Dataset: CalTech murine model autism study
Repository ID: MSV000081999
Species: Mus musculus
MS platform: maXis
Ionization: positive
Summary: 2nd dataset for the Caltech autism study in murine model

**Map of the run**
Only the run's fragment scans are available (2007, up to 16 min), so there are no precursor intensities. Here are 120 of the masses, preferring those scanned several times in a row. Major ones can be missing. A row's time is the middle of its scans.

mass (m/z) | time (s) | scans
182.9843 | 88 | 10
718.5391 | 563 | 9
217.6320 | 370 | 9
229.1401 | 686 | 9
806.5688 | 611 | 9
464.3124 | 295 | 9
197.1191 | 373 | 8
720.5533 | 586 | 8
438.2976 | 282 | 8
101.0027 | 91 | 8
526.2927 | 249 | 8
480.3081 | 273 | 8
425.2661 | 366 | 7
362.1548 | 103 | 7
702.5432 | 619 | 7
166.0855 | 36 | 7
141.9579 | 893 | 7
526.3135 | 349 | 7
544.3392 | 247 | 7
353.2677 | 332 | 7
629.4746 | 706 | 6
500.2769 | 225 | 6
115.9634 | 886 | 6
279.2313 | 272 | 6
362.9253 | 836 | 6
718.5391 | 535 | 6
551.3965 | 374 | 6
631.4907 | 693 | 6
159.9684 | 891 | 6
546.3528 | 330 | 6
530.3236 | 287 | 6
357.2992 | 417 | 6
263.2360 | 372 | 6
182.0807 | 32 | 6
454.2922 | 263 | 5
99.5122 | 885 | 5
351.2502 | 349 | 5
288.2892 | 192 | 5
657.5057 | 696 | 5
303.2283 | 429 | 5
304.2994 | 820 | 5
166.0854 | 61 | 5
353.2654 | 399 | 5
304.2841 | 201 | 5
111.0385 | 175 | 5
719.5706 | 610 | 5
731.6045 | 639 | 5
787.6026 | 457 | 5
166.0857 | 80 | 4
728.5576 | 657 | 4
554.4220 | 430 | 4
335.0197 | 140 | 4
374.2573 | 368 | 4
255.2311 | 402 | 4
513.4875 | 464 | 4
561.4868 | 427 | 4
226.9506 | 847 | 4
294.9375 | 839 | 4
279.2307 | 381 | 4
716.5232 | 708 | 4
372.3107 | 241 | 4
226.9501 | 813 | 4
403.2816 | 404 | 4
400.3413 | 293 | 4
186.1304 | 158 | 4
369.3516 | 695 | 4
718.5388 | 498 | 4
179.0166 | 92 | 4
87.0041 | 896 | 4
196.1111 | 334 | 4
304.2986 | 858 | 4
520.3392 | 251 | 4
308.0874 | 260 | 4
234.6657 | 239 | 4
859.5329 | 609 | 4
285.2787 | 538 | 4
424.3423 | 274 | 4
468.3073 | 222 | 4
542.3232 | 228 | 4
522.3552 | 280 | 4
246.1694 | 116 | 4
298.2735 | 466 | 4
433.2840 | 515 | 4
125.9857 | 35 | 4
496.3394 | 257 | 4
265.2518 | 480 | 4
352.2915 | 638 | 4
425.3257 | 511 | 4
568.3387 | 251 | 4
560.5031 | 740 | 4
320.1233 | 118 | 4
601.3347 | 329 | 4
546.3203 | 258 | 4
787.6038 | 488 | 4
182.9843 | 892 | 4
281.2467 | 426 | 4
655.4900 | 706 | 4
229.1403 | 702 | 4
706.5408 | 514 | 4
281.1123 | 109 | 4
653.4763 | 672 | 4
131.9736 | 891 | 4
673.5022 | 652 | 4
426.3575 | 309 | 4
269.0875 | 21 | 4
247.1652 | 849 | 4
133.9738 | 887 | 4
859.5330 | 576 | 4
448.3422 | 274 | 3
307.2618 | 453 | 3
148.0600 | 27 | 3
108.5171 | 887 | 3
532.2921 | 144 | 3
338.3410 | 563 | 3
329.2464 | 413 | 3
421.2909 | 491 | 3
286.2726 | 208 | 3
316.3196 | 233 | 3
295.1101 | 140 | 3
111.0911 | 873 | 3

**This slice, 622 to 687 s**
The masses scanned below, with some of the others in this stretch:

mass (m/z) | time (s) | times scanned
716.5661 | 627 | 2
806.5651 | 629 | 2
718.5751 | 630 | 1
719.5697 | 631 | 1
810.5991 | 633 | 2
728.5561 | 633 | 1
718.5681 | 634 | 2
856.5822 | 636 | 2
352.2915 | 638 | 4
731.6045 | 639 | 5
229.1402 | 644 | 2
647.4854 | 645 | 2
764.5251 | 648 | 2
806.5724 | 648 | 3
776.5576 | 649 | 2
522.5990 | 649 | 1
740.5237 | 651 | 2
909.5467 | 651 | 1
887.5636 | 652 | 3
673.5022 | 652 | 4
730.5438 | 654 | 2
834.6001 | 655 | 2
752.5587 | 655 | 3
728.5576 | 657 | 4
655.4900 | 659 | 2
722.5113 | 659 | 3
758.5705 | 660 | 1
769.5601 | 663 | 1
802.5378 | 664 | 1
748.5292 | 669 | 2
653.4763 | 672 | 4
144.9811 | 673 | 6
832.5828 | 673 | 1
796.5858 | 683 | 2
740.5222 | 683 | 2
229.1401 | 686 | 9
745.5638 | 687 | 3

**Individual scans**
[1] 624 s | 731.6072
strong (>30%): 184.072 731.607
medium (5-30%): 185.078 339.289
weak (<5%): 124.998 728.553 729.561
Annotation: [M+H]+ of SM 36:1;O2, C41H83N2O6P (rule-based lipid annotation). Sum composition; the individual chains are not resolved.
Assigned peaks: 124.998: C4HN2O3+; 184.072: C5H15NO4P+; 731.607: C41H84N2O6P+ precursor

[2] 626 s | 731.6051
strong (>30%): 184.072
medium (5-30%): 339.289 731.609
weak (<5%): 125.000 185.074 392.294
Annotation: SM 36:1;O2, C41H83N2O6P, [M+H]+; sphingomyelin by its class-specific fragments.
Assigned peaks: 184.072: C5H15NO4P+; 731.609: C41H84N2O6P+ precursor

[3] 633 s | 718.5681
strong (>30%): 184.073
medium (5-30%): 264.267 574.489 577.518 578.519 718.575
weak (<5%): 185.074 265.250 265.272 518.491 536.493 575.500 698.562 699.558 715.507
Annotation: Probably PC O-32:1, C40H80NO7P, as [M+H]+.
Assigned peaks: 184.073: C5H15NO4P+; 264.267: C18H34N+; 265.250: C18H33O+; 577.518: C37H69O4+; 718.575: C40H81NO7P+ precursor

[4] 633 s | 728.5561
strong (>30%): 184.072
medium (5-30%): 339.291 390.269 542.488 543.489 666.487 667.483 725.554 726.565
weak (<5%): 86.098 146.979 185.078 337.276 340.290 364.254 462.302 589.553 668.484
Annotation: Likely formula C41H78NO7P ([M+H]+, ion C41H79NO7P+).
Assigned peaks: 184.072: C5H15NO4P+; 666.487: C38H69NO6P+

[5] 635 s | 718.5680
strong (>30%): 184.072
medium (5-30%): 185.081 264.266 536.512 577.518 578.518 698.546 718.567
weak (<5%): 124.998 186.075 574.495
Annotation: Likely formula C40H80NO7P ([M+H]+, ion C40H81NO7P+). Class: Glycerophospholipids.
Assigned peaks: 184.072: C5H15NO4P+; 185.081: C9H13O4+; 574.495: C33H69NO4P+; 577.518: C37H69O4+; 718.567: C40H81NO7P+ precursor

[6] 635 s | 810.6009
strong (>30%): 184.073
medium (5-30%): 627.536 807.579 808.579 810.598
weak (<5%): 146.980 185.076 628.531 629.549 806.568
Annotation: Likely formula C46H84NO8P ([M+H]+, ion C46H85NO8P+).
Assigned peaks: 184.073: C5H15NO4P+; 628.531: C40H70NO4+; 810.598: C46H85NO8P+ precursor

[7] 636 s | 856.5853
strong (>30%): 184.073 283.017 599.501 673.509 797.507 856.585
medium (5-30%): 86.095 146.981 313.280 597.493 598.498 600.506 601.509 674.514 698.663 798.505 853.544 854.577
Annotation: A weak lead: PC 42:9, C50H82NO8P, [M+H]+.
Assigned peaks: 184.073: C5H15NO4P+; 599.501: C39H67O4+; 797.507: C47H74O8P+ (C3H9N lost); 798.505: C46H73NO8P+ (C4H10 lost); 856.585: C50H83NO8P+ precursor

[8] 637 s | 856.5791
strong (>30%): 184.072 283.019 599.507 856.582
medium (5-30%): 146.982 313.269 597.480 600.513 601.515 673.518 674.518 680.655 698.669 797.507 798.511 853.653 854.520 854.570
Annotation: Best ion formula, uncertain: C48H84NNaO8P+.
Assigned peaks: 146.982: C2H5NaO4P+; 797.507: C45H75NaO8P+ (C3H9N lost); 856.582: C48H84NNaO8P+ precursor

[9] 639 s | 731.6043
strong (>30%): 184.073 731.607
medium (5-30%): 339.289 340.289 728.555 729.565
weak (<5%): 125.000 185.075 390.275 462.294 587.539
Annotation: SM 36:1;O2, C41H83N2O6P, [M+H]+; sphingomyelin by its class-specific fragments. Only the total of carbons and double bonds is known.
Assigned peaks: 184.073: C5H15NO4P+; 731.607: C41H84N2O6P+ precursor

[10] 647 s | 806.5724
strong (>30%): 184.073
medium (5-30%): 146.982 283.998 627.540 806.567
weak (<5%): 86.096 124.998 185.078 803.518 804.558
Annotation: Likely formula C46H80NO8P ([M+H]+, ion C46H81NO8P+).
Assigned peaks: 184.073: C5H15NO4P+; 806.567: C46H81NO8P+ precursor

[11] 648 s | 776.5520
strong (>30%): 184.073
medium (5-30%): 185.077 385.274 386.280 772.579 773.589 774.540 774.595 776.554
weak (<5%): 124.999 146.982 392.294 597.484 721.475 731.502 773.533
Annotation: Likely formula C45H78NO7P ([M+H]+, ion C45H79NO7P+). Class: Glycerophospholipids.
Assigned peaks: 124.999: C2H6O4P+; 184.073: C5H15NO4P+; 385.274: C25H37O3+; 776.554: C45H79NO7P+ precursor

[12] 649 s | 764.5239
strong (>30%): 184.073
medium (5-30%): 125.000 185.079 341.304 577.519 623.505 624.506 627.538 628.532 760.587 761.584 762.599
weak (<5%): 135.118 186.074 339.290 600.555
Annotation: The ion is C43H75NO8P+.
Assigned peaks: 125.000: C2H6O4P+; 184.073: C5H15NO4P+; 341.304: C21H41O3+; 577.519: C37H69O4+; 623.505: C41H67O4+; 627.538: C41H71O4+

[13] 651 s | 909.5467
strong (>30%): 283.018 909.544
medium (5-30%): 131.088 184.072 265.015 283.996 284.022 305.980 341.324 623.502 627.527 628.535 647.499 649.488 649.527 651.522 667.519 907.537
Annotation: Probably PI 38:4, C47H83O13P, as [M+Na]+.

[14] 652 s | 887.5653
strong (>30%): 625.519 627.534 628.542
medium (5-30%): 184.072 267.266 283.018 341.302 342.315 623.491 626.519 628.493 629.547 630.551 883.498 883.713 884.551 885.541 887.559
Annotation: Likely formula C47H83O13P ([M+H]+, ion C47H84O13P+).
Assigned peaks: 267.266: C18H35O+; 341.302: C21H41O3+; 623.491: C37H67O7+; 627.534: C41H71O4+; 629.547: C41H73O4+; 887.559: C47H84O13P+ precursor

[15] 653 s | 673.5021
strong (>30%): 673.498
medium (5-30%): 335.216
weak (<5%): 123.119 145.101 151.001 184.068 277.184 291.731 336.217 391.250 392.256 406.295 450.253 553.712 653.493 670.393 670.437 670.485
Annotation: Precursor loses HF to 653.493. Low-mass fragments fit 145.101 C11H13+. Formula: undetermined. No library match.

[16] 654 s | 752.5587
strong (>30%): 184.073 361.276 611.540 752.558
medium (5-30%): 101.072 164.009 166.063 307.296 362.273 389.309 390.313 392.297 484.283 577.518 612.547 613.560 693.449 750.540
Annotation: Best ion formula, uncertain: C43H79NO7P+.
Assigned peaks: 166.063: C5H13NO3P+; 184.073: C5H15NO4P+; 484.283: C25H43NO6P+; 577.518: C37H69O4+; 611.540: C41H71O3+; 752.558: C43H79NO7P+ precursor

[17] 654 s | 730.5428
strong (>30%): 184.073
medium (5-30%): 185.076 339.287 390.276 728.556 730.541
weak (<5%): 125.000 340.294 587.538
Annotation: Best ion formula, uncertain: C40H77NO8P+. A better scan would help confirm this.
Assigned peaks: 184.073: C5H15NO4P+; 339.287: C21H39O3+; 587.538: C39H71O3+; 730.541: C40H77NO8P+ precursor

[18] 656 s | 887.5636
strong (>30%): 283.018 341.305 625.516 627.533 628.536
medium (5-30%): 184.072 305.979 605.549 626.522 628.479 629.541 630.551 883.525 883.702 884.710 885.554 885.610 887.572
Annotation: Likely formula C47H83O13P ([M+H]+, ion C47H84O13P+). Class: Glycerophospholipids.
Assigned peaks: 283.018: C8H12O9P+; 341.305: C21H41O3+; 605.549: C39H73O4+; 627.533: C41H71O4+; 887.572: C47H84O13P+ precursor

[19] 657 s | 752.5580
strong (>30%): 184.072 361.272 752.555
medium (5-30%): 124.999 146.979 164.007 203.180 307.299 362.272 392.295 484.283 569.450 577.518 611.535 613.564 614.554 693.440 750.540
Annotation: The ion is C43H79NO7P+.
Assigned peaks: 124.999: C2H6O4P+; 184.072: C5H15NO4P+; 203.180: C15H23+; 307.299: C21H39O+; 361.272: C23H37O3+; 392.295: C27H38NO+; 484.283: C25H43NO6P+; 569.450: C30H66O7P+; 577.518: C37H69O4+; 611.535: C41H71O3+; 752.555: C43H79NO7P+ precursor

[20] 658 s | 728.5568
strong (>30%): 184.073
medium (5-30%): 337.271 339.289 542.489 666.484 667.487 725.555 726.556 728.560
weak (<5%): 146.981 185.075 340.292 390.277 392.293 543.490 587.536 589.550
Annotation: The ion is C41H79NO7P+. Class: Glycerophospholipids.
Assigned peaks: 184.073: C5H15NO4P+; 337.271: C21H37O3+; 339.289: C21H39O3+; 587.536: C39H71O3+; 666.484: C38H69NO6P+

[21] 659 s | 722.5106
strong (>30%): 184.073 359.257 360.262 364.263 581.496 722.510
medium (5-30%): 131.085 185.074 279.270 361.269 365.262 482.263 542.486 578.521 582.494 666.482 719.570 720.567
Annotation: The ion is C41H73NO7P+.
Assigned peaks: 131.085: C10H11+; 184.073: C5H15NO4P+; 279.270: C19H35O+; 359.257: C23H35O3+; 482.263: C25H41NO6P+; 581.496: C39H65O3+; 666.482: C38H69NO6P+ (C3H4O lost); 722.510: C41H73NO7P+ precursor

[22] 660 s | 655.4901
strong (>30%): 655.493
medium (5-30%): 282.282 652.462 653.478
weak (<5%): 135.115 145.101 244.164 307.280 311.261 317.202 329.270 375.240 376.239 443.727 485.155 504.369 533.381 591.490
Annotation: Low-mass fragments fit 145.101 C11H13+. Formula: undetermined. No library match.

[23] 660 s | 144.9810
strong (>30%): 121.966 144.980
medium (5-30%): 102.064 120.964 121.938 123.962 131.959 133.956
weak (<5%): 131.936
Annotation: Reads as inorganic or metal-containing ion.

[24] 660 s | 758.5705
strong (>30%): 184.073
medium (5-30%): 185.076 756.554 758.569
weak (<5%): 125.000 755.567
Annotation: Lipid: PC 34:2 (C42H80NO8P, [M+H]+).
Assigned peaks: 184.073: C5H15NO4P+; 758.569: C42H81NO8P+ precursor

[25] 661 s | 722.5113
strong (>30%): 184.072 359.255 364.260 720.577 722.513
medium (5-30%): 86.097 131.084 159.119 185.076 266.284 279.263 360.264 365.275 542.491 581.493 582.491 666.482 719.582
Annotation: Best ion formula, uncertain: C41H73NO7P+. Class: Glycerophospholipids.
Assigned peaks: 86.097: C5H12N+; 131.084: C10H11+; 184.072: C5H15NO4P+; 266.284: C18H36N+; 359.255: C23H35O3+; 360.264: C19H39NO3P+; 542.491: C36H64NO2+; 581.493: C39H65O3+; 666.482: C38H69NO6P+ (C3H4O lost); 722.513: C41H73NO7P+ precursor

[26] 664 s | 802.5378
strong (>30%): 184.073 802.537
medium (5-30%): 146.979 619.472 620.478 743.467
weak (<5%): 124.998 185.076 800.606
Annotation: Appears at about the same time as scan 24, and the two masses fit one molecule, C42H80NO8P, as [M+H]+ there and [M+2Na-H]+ here. Without that clue: The ion is C44H78NNaO8P+. Class: Glycerophospholipids.

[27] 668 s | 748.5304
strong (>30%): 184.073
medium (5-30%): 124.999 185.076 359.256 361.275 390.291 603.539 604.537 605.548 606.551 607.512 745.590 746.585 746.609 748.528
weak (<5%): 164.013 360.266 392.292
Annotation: Best ion formula, uncertain: C43H75NO7P+.
Assigned peaks: 124.999: C2H6O4P+; 184.073: C5H15NO4P+; 359.256: C23H35O3+; 361.275: C23H37O3+; 605.548: C39H73O4+; 607.512: C41H67O3+; 748.528: C43H75NO7P+ precursor

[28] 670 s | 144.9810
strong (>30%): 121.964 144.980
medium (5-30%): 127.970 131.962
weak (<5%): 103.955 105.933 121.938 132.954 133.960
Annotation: Reads as inorganic or metal-containing ion.

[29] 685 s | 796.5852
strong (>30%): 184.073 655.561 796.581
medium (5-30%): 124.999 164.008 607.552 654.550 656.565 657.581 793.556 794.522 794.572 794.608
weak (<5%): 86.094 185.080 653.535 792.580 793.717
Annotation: The ion is C45H83NO8P+.
Assigned peaks: 124.999: C2H6O4P+; 184.073: C5H15NO4P+; 185.080: C9H13O4+; 655.561: C43H75O4+; 657.581: C43H77O4+; 796.581: C45H83NO8P+ precursor

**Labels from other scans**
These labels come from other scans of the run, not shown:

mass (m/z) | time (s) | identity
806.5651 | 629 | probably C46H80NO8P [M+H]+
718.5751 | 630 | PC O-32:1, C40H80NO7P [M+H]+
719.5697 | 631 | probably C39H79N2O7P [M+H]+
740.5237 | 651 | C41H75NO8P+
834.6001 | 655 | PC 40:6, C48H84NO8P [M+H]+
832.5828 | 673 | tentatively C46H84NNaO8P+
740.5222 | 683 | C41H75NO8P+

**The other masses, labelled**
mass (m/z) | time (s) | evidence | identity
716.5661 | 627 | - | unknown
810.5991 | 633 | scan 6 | probably C46H84NO8P [M+H]+
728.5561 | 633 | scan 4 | probably C41H78NO7P [M+H]+
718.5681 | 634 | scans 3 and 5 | likely PC O-32:1, C40H80NO7P [M+H]+
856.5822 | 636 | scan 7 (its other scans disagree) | tentatively PC 42:9, C50H82NO8P [M+H]+
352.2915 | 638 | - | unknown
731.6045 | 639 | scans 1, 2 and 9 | SM 36:1;O2, C41H83N2O6P [M+H]+
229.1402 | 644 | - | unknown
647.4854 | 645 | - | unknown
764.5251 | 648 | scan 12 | C43H75NO8P+
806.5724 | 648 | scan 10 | probably C46H80NO8P [M+H]+
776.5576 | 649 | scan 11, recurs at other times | probably C45H78NO7P [M+H]+ (perhaps background, or a peak's tail)
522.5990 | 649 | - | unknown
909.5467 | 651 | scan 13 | likely PI 38:4, C47H83O13P [M+Na]+
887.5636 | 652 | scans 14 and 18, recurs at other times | probably C47H83O13P [M+H]+ (perhaps background, or a peak's tail)
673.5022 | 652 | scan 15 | unknown
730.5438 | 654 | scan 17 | tentatively C40H77NO8P+
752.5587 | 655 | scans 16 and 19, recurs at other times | tentatively C43H79NO7P+ (perhaps background, or a peak's tail)
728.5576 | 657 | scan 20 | C41H79NO7P+
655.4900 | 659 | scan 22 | unknown
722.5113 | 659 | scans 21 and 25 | C41H73NO7P+
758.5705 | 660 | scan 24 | PC 34:2, C42H80NO8P [M+H]+
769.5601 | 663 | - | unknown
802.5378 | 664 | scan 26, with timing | C44H78NNaO8P+, though it may just be [M+2Na-H]+ of the molecule that gives 758.5705 (PC 34:2)
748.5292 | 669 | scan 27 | tentatively C43H75NO7P+
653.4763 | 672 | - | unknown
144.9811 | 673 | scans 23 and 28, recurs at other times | probably an inorganic or metal-containing ion (perhaps background, or a peak's tail)
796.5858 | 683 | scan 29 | C45H83NO8P+
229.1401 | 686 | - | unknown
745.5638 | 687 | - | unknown